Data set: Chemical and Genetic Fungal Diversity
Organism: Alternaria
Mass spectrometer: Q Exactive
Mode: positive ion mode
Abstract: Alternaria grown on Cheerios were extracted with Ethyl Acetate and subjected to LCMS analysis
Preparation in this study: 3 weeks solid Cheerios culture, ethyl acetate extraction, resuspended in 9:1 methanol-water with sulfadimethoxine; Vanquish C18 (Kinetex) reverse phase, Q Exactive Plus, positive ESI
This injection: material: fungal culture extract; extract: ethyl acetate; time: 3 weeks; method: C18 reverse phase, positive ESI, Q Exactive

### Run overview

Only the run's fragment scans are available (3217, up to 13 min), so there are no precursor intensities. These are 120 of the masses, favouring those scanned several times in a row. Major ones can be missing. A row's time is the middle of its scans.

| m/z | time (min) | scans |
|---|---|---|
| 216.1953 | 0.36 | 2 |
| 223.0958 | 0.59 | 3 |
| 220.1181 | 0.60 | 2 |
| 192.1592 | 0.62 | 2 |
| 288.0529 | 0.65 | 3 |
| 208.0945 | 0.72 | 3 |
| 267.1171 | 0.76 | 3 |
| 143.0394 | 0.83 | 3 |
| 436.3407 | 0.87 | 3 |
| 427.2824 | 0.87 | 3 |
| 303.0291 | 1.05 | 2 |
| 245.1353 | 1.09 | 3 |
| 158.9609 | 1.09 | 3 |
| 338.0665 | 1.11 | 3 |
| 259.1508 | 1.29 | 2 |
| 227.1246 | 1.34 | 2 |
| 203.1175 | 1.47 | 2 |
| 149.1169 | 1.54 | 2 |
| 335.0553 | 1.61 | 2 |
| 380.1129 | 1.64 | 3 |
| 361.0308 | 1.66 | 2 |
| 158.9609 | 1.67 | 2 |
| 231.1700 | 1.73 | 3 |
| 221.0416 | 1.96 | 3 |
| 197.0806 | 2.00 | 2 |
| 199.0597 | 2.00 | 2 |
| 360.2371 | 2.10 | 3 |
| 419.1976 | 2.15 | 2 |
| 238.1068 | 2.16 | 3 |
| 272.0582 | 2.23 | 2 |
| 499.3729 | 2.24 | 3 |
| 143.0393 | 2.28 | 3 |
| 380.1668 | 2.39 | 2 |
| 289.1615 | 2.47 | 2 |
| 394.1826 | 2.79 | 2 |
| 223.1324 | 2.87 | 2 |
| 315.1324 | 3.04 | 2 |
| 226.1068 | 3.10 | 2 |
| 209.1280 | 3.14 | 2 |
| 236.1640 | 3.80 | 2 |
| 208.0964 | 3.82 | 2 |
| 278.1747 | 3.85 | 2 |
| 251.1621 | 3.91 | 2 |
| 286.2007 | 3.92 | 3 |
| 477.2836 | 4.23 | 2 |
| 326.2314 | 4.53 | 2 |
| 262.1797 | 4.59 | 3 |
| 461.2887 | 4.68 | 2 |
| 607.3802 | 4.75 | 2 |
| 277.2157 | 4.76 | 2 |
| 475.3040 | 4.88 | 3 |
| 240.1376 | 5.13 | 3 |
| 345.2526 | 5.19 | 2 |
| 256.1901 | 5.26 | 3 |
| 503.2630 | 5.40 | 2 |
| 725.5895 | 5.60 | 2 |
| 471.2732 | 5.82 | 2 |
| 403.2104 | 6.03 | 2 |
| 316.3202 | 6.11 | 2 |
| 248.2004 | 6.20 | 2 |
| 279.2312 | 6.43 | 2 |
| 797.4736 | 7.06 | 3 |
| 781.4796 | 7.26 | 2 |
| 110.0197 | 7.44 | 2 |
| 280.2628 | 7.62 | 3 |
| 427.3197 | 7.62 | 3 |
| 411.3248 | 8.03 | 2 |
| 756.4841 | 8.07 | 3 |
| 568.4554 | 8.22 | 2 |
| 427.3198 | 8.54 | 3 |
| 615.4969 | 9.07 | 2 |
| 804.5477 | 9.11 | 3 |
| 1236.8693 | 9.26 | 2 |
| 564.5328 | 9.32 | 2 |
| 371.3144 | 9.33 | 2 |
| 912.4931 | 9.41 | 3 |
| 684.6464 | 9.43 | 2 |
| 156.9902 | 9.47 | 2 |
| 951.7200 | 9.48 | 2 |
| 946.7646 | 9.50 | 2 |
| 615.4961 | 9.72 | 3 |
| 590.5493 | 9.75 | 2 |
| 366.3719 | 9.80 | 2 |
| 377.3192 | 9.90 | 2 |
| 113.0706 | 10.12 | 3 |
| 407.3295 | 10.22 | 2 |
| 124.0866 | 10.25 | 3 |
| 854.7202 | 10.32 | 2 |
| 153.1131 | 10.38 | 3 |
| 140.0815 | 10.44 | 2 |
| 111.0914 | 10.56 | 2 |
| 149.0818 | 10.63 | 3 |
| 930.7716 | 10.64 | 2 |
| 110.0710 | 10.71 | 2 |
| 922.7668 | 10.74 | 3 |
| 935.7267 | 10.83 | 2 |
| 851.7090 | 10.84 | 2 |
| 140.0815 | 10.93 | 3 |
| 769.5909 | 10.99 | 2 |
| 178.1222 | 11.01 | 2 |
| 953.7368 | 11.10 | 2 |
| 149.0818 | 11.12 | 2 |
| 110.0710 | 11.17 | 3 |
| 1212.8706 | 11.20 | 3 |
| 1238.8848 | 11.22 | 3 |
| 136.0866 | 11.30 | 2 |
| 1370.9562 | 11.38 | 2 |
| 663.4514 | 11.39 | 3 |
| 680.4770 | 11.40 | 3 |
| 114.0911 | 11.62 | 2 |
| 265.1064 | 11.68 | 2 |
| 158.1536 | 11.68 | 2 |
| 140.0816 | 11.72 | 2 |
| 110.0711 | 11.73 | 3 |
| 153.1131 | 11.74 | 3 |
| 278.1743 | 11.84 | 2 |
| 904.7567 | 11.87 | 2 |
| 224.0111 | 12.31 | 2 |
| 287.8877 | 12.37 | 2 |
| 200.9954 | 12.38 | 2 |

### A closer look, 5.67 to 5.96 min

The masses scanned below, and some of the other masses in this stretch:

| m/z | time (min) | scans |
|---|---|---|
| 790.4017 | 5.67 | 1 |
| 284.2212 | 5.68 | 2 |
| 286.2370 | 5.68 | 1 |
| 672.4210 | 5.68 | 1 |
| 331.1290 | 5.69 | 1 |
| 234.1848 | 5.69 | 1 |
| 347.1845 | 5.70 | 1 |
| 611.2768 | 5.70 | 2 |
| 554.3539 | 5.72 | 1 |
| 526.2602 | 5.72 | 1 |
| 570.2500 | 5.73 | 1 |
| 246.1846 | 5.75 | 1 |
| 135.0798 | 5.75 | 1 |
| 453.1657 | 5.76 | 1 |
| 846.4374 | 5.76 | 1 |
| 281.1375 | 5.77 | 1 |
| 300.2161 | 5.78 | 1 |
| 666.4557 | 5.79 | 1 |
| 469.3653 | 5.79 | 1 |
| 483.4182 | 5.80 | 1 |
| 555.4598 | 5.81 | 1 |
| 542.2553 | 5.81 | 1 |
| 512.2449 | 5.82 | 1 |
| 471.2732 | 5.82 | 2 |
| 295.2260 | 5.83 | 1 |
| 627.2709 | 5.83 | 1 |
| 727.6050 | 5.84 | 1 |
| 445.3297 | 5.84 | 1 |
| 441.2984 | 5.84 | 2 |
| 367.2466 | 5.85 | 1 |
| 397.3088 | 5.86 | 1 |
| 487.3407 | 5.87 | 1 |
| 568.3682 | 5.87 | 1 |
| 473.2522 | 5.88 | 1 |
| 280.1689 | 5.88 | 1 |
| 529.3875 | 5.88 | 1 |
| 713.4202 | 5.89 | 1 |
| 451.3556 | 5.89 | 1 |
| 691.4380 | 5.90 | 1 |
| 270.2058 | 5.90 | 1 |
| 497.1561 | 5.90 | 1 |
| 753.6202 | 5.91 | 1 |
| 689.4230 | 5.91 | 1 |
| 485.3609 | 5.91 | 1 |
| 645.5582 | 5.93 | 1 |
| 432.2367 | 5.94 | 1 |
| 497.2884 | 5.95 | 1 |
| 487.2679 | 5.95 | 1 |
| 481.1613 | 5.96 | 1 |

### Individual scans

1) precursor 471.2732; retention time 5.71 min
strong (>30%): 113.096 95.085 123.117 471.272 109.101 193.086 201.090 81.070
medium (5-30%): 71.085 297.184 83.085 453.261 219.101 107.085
Ion formula C28H39O6+; adduct and structure open.
Assigned peaks:
- m/z 71.085 C5H11+
- m/z 81.070 C6H9+
- m/z 83.085 C6H11+
- m/z 95.085 C7H11+
- m/z 107.085 C8H11+
- m/z 109.101 C8H13+
- m/z 113.096 C7H13O+
- m/z 123.117 C9H15+
- m/z 193.086 C11H13O3+
- m/z 201.090 C13H13O2+
- m/z 219.101 C13H15O3+
- m/z 297.184 C20H25O2+
- m/z 453.261 C28H37O5+
- m/z 471.272 precursor

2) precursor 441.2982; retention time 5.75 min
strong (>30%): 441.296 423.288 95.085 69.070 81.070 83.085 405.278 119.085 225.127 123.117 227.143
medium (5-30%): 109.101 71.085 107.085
Ion formula C28H41O4+; adduct and structure open.
Assigned peaks:
- m/z 69.070 C5H9+
- m/z 71.085 C5H11+
- m/z 81.070 C6H9+
- m/z 83.085 C6H11+
- m/z 95.085 C7H11+
- m/z 107.085 C8H11+
- m/z 109.101 C8H13+
- m/z 119.085 C9H11+
- m/z 123.117 C9H15+
- m/z 225.127 C16H17O+
- m/z 227.143 C16H19O+
- m/z 405.278 C28H37O2+
- m/z 423.288 C28H39O3+
- m/z 441.296 precursor

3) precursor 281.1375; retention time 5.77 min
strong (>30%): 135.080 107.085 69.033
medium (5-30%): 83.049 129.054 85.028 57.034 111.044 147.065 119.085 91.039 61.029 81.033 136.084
Ion formula C15H21O5+; adduct and structure open.
Ranked candidates for C15H22O6 [M+H-H2O]+:
- Cc1ccc(C2OC(CO)C(O)C(C(O)CO)O2)cc1C: 27%
- Cc1ccc(C2OCC(O)C(C(O)C(O)CO)O2)cc1C: 9%
- Cc1ccc(C2OCC(O)C(C(O)C(O)CO)O2)c(C)c1: 7%
- not listed: 57%
Assigned peaks:
- m/z 57.034 C3H5O+
- m/z 61.029 C2H5O2+
- m/z 69.033 C4H5O+
- m/z 81.033 C5H5O+
- m/z 83.049 C5H7O+
- m/z 85.028 C4H5O2+
- m/z 91.039 C3H7O3+
- m/z 107.085 C8H11+
- m/z 111.044 C6H7O2+
- m/z 119.085 C9H11+
- m/z 129.054 C6H9O3+
- m/z 135.080 C9H11O+
- m/z 147.065 C6H11O4+

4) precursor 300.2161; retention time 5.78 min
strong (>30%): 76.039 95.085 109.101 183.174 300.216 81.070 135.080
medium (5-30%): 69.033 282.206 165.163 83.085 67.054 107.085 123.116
A weak lead: FA 14:1;O amide of glycine, C16H29NO4, [M+H]+.
Assigned peaks:
- m/z 67.054 C5H7+
- m/z 69.033 C4H5O+
- m/z 76.039 C2H6NO2+
- m/z 81.070 C6H9+
- m/z 83.085 C6H11+
- m/z 95.085 C7H11+
- m/z 107.085 C8H11+
- m/z 109.101 C8H13+
- m/z 123.116 C9H15+
- m/z 135.080 C9H11O+
- m/z 165.163 C12H21+
- m/z 183.174 C12H23O+
- m/z 282.206 C16H28NO3+
- m/z 300.216 precursor

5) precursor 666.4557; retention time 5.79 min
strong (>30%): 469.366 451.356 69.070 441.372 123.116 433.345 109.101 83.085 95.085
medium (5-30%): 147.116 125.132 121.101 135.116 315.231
C37H64NO9+; most likely C37H60O9 as [M+NH4]+. No structure assigned.
Assigned peaks:
- m/z 69.070 C5H9+
- m/z 83.085 C6H11+
- m/z 95.085 C7H11+
- m/z 109.101 C8H13+
- m/z 123.116 C9H15+
- m/z 125.132 C9H17+
- m/z 135.116 C10H15+
- m/z 147.116 C11H15+
- m/z 315.231 C21H31O2+
- m/z 441.372 C30H49O2+
- m/z 469.366 C31H49O3+

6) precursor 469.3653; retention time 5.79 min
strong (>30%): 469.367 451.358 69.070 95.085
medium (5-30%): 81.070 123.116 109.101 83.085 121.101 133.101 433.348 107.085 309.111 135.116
Best ion formula, uncertain: C31H49O3+.
Assigned peaks:
- m/z 69.070 C5H9+
- m/z 81.070 C6H9+
- m/z 83.085 C6H11+
- m/z 95.085 C7H11+
- m/z 107.085 C8H11+
- m/z 109.101 C8H13+
- m/z 123.116 C9H15+
- m/z 133.101 C10H13+
- m/z 135.116 C10H15+
- m/z 469.367 precursor

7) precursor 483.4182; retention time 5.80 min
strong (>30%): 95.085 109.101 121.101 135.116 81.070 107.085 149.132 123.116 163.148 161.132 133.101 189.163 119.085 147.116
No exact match. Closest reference: Protopanaxadiol, CC(C)=CCCC(C)(O)C1CCC2(C)C1C(O)CC1C3(C)CCC(O)C(C)(C)C3CCC12C ([M+H-2H2O]+ 425.3778), shifted by +58.0419 (+C3H6O). That gives C33H55O2+. The link is tentative.
Assigned peaks:
- m/z 81.070 C6H9+
- m/z 95.085 C7H11+
- m/z 107.085 C8H11+
- m/z 109.101 C8H13+
- m/z 119.085 C9H11+
- m/z 123.116 C9H15+
- m/z 133.101 C10H13+
- m/z 135.116 C10H15+
- m/z 147.116 C11H15+
- m/z 149.132 C11H17+
- m/z 161.132 C12H17+
- m/z 163.148 C12H19+
- m/z 189.163 C14H21+

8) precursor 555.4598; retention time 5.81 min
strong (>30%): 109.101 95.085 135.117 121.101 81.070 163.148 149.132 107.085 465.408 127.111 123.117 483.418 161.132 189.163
Ranked ion formulas (unconfirmed): C33H63O6+, score 0.85. The first would be C33H62O6 as [M+H]+. Assuming C33H63O6+: fragments: 483.418 C33H55O2+, 465.408 C33H53O+, 189.163 C14H21+, 163.148 C12H19+, 161.132 C12H17+, 149.132 C11H17+, 135.117 C10H15+, 127.111 C8H15O+, 123.117 C9H15+, 109.101 C8H13+, 107.085 C8H11+, 95.085 C7H11+, 81.070 C6H9+.

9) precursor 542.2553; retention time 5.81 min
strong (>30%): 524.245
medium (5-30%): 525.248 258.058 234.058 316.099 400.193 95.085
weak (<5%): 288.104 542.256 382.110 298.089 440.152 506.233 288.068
Neutral losses: H2O to 524.245. By mass alone: 95.085 C7H11+. Ranked ion formulas (unconfirmed): C30H40NO6S+, score 0.45.

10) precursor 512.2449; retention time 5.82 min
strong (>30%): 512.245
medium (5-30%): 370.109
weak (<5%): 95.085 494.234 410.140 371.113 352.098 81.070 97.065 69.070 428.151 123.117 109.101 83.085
Neutral losses: H2O to 494.234. Ranked ion formulas (unconfirmed): C23H39NNaO10+, score 0.73. The first would be C23H39NO10 as [M+Na]+. Assuming C23H39NNaO10+: fragments: 494.234 C23H37NNaO9+, 428.151 C17H27NNaO10+, 410.140 C17H25NNaO9+, 370.109 C14H21NNaO9+, 123.117 C9H15+, 109.101 C8H13+, 97.065 C6H9O+, 95.085 C7H11+, 83.085 C6H11+, 81.070 C6H9+, 69.070 C5H9+.

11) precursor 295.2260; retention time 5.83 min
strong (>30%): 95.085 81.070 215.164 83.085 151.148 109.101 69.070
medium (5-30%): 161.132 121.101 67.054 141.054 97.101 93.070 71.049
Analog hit: FA 18:2 | [M+H]+ | delta +13.9793 | +O -H2. That gives C18H30O3 ([M+H]+). The scaffold is a hypothesis.
Assigned peaks:
- m/z 67.054 C5H7+
- m/z 69.070 C5H9+
- m/z 71.049 C4H7O+
- m/z 81.070 C6H9+
- m/z 83.085 C6H11+
- m/z 93.070 C7H9+
- m/z 95.085 C7H11+
- m/z 97.101 C7H13+
- m/z 109.101 C8H13+
- m/z 161.132 C12H17+

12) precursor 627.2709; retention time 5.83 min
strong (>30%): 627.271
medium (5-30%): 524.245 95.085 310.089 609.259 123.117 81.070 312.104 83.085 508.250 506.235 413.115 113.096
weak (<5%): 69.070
Neutral losses: H2O to 609.259. By mass alone: 123.117 C9H15+, 113.096 C7H13O+, 95.085 C7H11+, 83.085 C6H11+, 81.070 C6H9+, 69.070 C5H9+.

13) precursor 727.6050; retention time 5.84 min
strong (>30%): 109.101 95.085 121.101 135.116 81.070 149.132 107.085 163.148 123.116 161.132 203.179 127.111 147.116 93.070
Ranked ion formulas (unconfirmed): C43H83O8+, score 0.54. The first would be C43H82O8 as [M+H]+. Assuming C43H83O8+: assigned ions: 203.179 C15H23+, 163.148 C12H19+, 161.132 C12H17+, 149.132 C11H17+, 147.116 C11H15+, 135.116 C10H15+, 127.111 C8H15O+, 123.116 C9H15+, 109.101 C8H13+, 107.085 C8H11+, 95.085 C7H11+, 93.070 C7H9+, 81.070 C6H9+.

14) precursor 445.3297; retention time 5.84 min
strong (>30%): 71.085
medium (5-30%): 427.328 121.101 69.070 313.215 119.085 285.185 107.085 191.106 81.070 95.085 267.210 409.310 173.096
C28H45O4+; most likely C28H44O4 as [M+H]+. No structure assigned. Likely class: Steroids and steroid derivatives.
Assigned peaks:
- m/z 69.070 C5H9+
- m/z 71.085 C5H11+
- m/z 81.070 C6H9+
- m/z 95.085 C7H11+
- m/z 107.085 C8H11+
- m/z 119.085 C9H11+
- m/z 173.096 C12H13O+
- m/z 191.106 C12H15O2+
- m/z 267.210 C20H27+
- m/z 285.185 C19H25O2+
- m/z 313.215 C21H29O2+
- m/z 409.310 C28H41O2+

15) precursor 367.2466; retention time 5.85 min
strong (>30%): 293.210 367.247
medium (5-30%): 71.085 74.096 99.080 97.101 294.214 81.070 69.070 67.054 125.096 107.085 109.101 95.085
Ion formula C21H35O5+; adduct and structure open.
Assigned peaks:
- m/z 67.054 C5H7+
- m/z 69.070 C5H9+
- m/z 71.085 C5H11+
- m/z 81.070 C6H9+
- m/z 95.085 C7H11+
- m/z 97.101 C7H13+
- m/z 99.080 C6H11O+
- m/z 107.085 C8H11+
- m/z 109.101 C8H13+
- m/z 125.096 C8H13O+
- m/z 293.210 C18H29O3+
- m/z 367.247 precursor

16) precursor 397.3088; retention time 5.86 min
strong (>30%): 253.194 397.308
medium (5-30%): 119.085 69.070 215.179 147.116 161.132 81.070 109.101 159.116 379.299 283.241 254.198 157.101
Ion formula C27H41O2+; adduct and structure open.
Assigned peaks:
- m/z 69.070 C5H9+
- m/z 81.070 C6H9+
- m/z 109.101 C8H13+
- m/z 119.085 C9H11+
- m/z 147.116 C11H15+
- m/z 157.101 C12H13+
- m/z 159.116 C12H15+
- m/z 161.132 C12H17+
- m/z 215.179 C16H23+
- m/z 253.194 C19H25+
- m/z 283.241 C21H31+
- m/z 379.299 C27H39O+
- m/z 397.308 precursor

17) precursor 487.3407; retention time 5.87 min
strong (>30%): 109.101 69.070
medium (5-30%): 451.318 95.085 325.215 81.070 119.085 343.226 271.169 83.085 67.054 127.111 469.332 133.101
Ion formula C30H47O5+; adduct and structure open.
Assigned peaks:
- m/z 67.054 C5H7+
- m/z 69.070 C5H9+
- m/z 81.070 C6H9+
- m/z 83.085 C6H11+
- m/z 95.085 C7H11+
- m/z 109.101 C8H13+
- m/z 119.085 C9H11+
- m/z 127.111 C8H15O+
- m/z 133.101 C10H13+
- m/z 271.169 C18H23O2+
- m/z 325.215 C22H29O2+
- m/z 343.226 C22H31O3+
- m/z 451.318 C30H43O3+
- m/z 469.332 C30H45O4+

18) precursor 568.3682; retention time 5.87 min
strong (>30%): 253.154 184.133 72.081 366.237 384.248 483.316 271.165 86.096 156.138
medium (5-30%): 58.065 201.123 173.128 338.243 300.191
Ranked ion formulas (unconfirmed): C28H50N5O7+, score 0.56. The first would be C28H49N5O7 as [M+H]+. Assuming C28H50N5O7+: assigned product ions: 483.316 C24H43N4O6+, 384.248 C19H34N3O5+, 366.237 C19H32N3O4+, 338.243 C18H32N3O3+, 300.191 C14H26N3O4+, 271.165 C13H23N2O4+, 253.154 C13H21N2O3+, 201.123 C9H17N2O3+, 184.133 C10H18NO2+, 173.128 C8H17N2O2+, 156.138 C9H18NO+, 86.096 C5H12N+, 72.081 C4H10N+, 58.065 C3H8N+.

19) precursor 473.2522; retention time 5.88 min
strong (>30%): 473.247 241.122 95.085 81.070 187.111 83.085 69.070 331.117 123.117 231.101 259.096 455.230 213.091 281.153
Ranked ion formulas (unconfirmed): C27H37O7+, score 0.75. Assuming C27H37O7+: assigned ions: 331.117 C18H19O6+, 281.153 C19H21O2+, 259.096 C15H15O4+, 241.122 C16H17O2+, 231.101 C14H15O3+, 213.091 C14H13O2+, 187.111 C13H15O+, 123.117 C9H15+, 95.085 C7H11+, 83.085 C6H11+, 81.070 C6H9+, 69.070 C5H9+.

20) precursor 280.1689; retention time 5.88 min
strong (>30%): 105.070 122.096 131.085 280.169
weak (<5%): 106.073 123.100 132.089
C19H22NO+; most likely C19H21NO as [M+H]+. No structure assigned.
Ranked candidates for C19H21NO [M+H]+:
- 2-(2,3-dihydro-1H-inden-5-yl)-N-(2-phenylethyl)acetamide, O=C(Cc1ccc2c(c1)CCC2)NCCc1ccccc1: 13%
- not listed: 87%
Assigned peaks:
- m/z 105.070 C8H9+
- m/z 122.096 C8H12N+
- m/z 131.085 C10H11+
- m/z 280.169 precursor

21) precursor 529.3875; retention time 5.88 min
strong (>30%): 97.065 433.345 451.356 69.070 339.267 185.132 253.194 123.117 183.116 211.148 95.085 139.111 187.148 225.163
Ion formula C33H53O5+; adduct and structure open.
Assigned peaks:
- m/z 69.070 C5H9+
- m/z 95.085 C7H11+
- m/z 97.065 C6H9O+
- m/z 123.117 C9H15+
- m/z 139.111 C9H15O+
- m/z 183.116 C14H15+
- m/z 185.132 C14H17+
- m/z 187.148 C14H19+
- m/z 211.148 C16H19+
- m/z 225.163 C17H21+
- m/z 253.194 C19H25+
- m/z 339.267 C24H35O+
- m/z 433.345 C31H45O+
- m/z 451.356 C31H47O2+

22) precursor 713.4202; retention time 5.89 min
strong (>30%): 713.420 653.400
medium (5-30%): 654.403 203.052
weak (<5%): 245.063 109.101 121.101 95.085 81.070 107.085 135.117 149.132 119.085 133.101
Neutral losses: C2H4O2 to 653.400. By mass alone: 109.101 C8H13+.

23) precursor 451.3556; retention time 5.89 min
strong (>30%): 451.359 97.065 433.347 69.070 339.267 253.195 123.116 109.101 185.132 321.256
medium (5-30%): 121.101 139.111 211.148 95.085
By mass alone: 139.111 C9H15O+, 123.116 C9H15+, 109.101 C8H13+, 97.065 C6H9O+, 95.085 C7H11+, 69.070 C5H9+.

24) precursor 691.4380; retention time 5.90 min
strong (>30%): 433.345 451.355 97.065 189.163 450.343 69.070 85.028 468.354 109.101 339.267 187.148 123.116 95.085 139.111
By mass alone: 139.111 C9H15O+, 123.116 C9H15+, 109.101 C8H13+, 97.065 C6H9O+, 95.085 C7H11+, 85.028 C4H5O2+, 69.070 C5H9+.

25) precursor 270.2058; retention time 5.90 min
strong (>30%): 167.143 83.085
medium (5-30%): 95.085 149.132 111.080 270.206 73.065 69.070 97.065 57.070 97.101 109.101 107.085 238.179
Ion formula C15H28NO3+; adduct and structure open.
Assigned peaks:
- m/z 57.070 C4H9+
- m/z 69.070 C5H9+
- m/z 73.065 C4H9O+
- m/z 83.085 C6H11+
- m/z 95.085 C7H11+
- m/z 97.065 C6H9O+
- m/z 97.101 C7H13+
- m/z 107.085 C8H11+
- m/z 109.101 C8H13+
- m/z 111.080 C7H11O+
- m/z 149.132 C11H17+
- m/z 167.143 C11H19O+
- m/z 238.179 C14H24NO2+
- m/z 270.206 precursor

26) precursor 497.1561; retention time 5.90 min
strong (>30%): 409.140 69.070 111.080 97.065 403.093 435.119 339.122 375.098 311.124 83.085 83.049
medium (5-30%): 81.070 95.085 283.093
By mass alone: 111.080 C7H11O+, 97.065 C6H9O+, 95.085 C7H11+, 83.085 C6H11+, 83.049 C5H7O+, 81.070 C6H9+, 69.070 C5H9+. Ranked ion formulas (unconfirmed): C28H26NaO7+, score 0.28.

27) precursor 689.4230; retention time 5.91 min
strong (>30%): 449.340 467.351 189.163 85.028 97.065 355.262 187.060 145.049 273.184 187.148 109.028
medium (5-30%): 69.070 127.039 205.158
Best ion formula, uncertain: C39H61O10+.
Assigned peaks:
- m/z 69.070 C5H9+
- m/z 85.028 C4H5O2+
- m/z 97.065 C6H9O+
- m/z 109.028 C6H5O2+
- m/z 127.039 C6H7O3+
- m/z 145.049 C6H9O4+
- m/z 187.060 C8H11O5+
- m/z 187.148 C14H19+
- m/z 189.163 C14H21+
- m/z 205.158 C14H21O+
- m/z 273.184 C18H25O2+
- m/z 355.262 C24H35O2+
- m/z 449.340 C31H45O2+
- m/z 467.351 C31H47O3+

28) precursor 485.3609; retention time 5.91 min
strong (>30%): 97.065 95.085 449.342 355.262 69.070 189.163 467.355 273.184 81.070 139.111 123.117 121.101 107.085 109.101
Ion formula C31H49O4+; adduct and structure open.
Assigned peaks:
- m/z 69.070 C5H9+
- m/z 81.070 C6H9+
- m/z 95.085 C7H11+
- m/z 97.065 C6H9O+
- m/z 107.085 C8H11+
- m/z 109.101 C8H13+
- m/z 123.117 C9H15+
- m/z 139.111 C9H15O+
- m/z 189.163 C14H21+
- m/z 273.184 C18H25O2+
- m/z 355.262 C24H35O2+
- m/z 449.342 C31H45O2+

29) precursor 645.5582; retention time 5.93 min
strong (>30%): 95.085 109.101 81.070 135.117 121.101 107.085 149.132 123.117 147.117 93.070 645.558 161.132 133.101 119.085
The ion is best explained as C45H73O2+.
Assigned peaks:
- m/z 81.070 C6H9+
- m/z 93.070 C7H9+
- m/z 95.085 C7H11+
- m/z 107.085 C8H11+
- m/z 109.101 C8H13+
- m/z 119.085 C9H11+
- m/z 123.117 C9H15+
- m/z 133.101 C10H13+
- m/z 135.117 C10H15+
- m/z 147.117 C11H15+
- m/z 149.132 C11H17+
- m/z 161.132 C12H17+
- m/z 645.558 precursor

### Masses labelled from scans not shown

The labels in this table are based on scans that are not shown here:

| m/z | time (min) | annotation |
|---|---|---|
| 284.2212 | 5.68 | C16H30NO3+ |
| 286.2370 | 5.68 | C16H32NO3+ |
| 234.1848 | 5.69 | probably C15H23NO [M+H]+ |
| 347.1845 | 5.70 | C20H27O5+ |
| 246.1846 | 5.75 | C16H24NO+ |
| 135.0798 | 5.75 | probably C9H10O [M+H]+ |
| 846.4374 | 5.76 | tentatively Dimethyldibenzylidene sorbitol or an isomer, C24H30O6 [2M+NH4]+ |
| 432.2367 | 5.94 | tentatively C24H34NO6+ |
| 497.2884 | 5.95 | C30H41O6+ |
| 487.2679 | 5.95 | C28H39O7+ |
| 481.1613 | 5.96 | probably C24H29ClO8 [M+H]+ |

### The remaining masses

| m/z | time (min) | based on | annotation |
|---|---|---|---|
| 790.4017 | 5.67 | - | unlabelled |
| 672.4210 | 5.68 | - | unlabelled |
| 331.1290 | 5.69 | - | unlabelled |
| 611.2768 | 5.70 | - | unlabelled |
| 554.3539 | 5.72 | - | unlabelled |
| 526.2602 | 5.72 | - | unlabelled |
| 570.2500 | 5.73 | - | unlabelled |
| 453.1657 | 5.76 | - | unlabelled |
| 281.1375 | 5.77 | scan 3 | C15H21O5+ |
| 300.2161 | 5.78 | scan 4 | tentatively FA 14:1;O amide of glycine, C16H29NO4 [M+H]+ |
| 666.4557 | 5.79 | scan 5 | probably C37H60O9 [M+NH4]+ |
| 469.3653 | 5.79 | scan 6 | tentatively C31H49O3+ |
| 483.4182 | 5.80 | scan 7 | C33H55O2+ |
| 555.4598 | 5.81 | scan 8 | unlabelled |
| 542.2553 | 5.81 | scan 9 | unlabelled |
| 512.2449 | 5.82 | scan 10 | unlabelled |
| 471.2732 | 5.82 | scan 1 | C28H39O6+ |
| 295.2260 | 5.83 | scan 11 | probably C18H30O3 [M+H]+ |
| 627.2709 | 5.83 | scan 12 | unlabelled |
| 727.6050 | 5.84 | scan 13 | unlabelled |
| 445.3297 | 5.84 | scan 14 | probably C28H44O4 [M+H]+ |
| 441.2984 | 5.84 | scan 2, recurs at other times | C28H41O4+ (perhaps background, or a peak's tail) |
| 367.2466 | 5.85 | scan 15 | C21H35O5+ |
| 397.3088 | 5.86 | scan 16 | C27H41O2+ |
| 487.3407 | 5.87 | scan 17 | C30H47O5+ |
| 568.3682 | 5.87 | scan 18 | unlabelled |
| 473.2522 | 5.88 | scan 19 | unlabelled |
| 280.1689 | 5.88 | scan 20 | probably C19H21NO [M+H]+ |
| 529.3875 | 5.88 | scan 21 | C33H53O5+ |
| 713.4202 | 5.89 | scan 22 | unlabelled |
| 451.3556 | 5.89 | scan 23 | unlabelled |
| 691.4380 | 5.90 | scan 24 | unlabelled |
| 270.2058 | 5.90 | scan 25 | C15H28NO3+ |
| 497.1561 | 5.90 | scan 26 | unlabelled |
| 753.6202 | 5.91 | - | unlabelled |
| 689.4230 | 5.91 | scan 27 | tentatively C39H61O10+ |
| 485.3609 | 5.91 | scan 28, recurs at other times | C31H49O4+ (perhaps background, or a peak's tail) |
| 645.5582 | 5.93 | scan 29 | C45H73O2+ |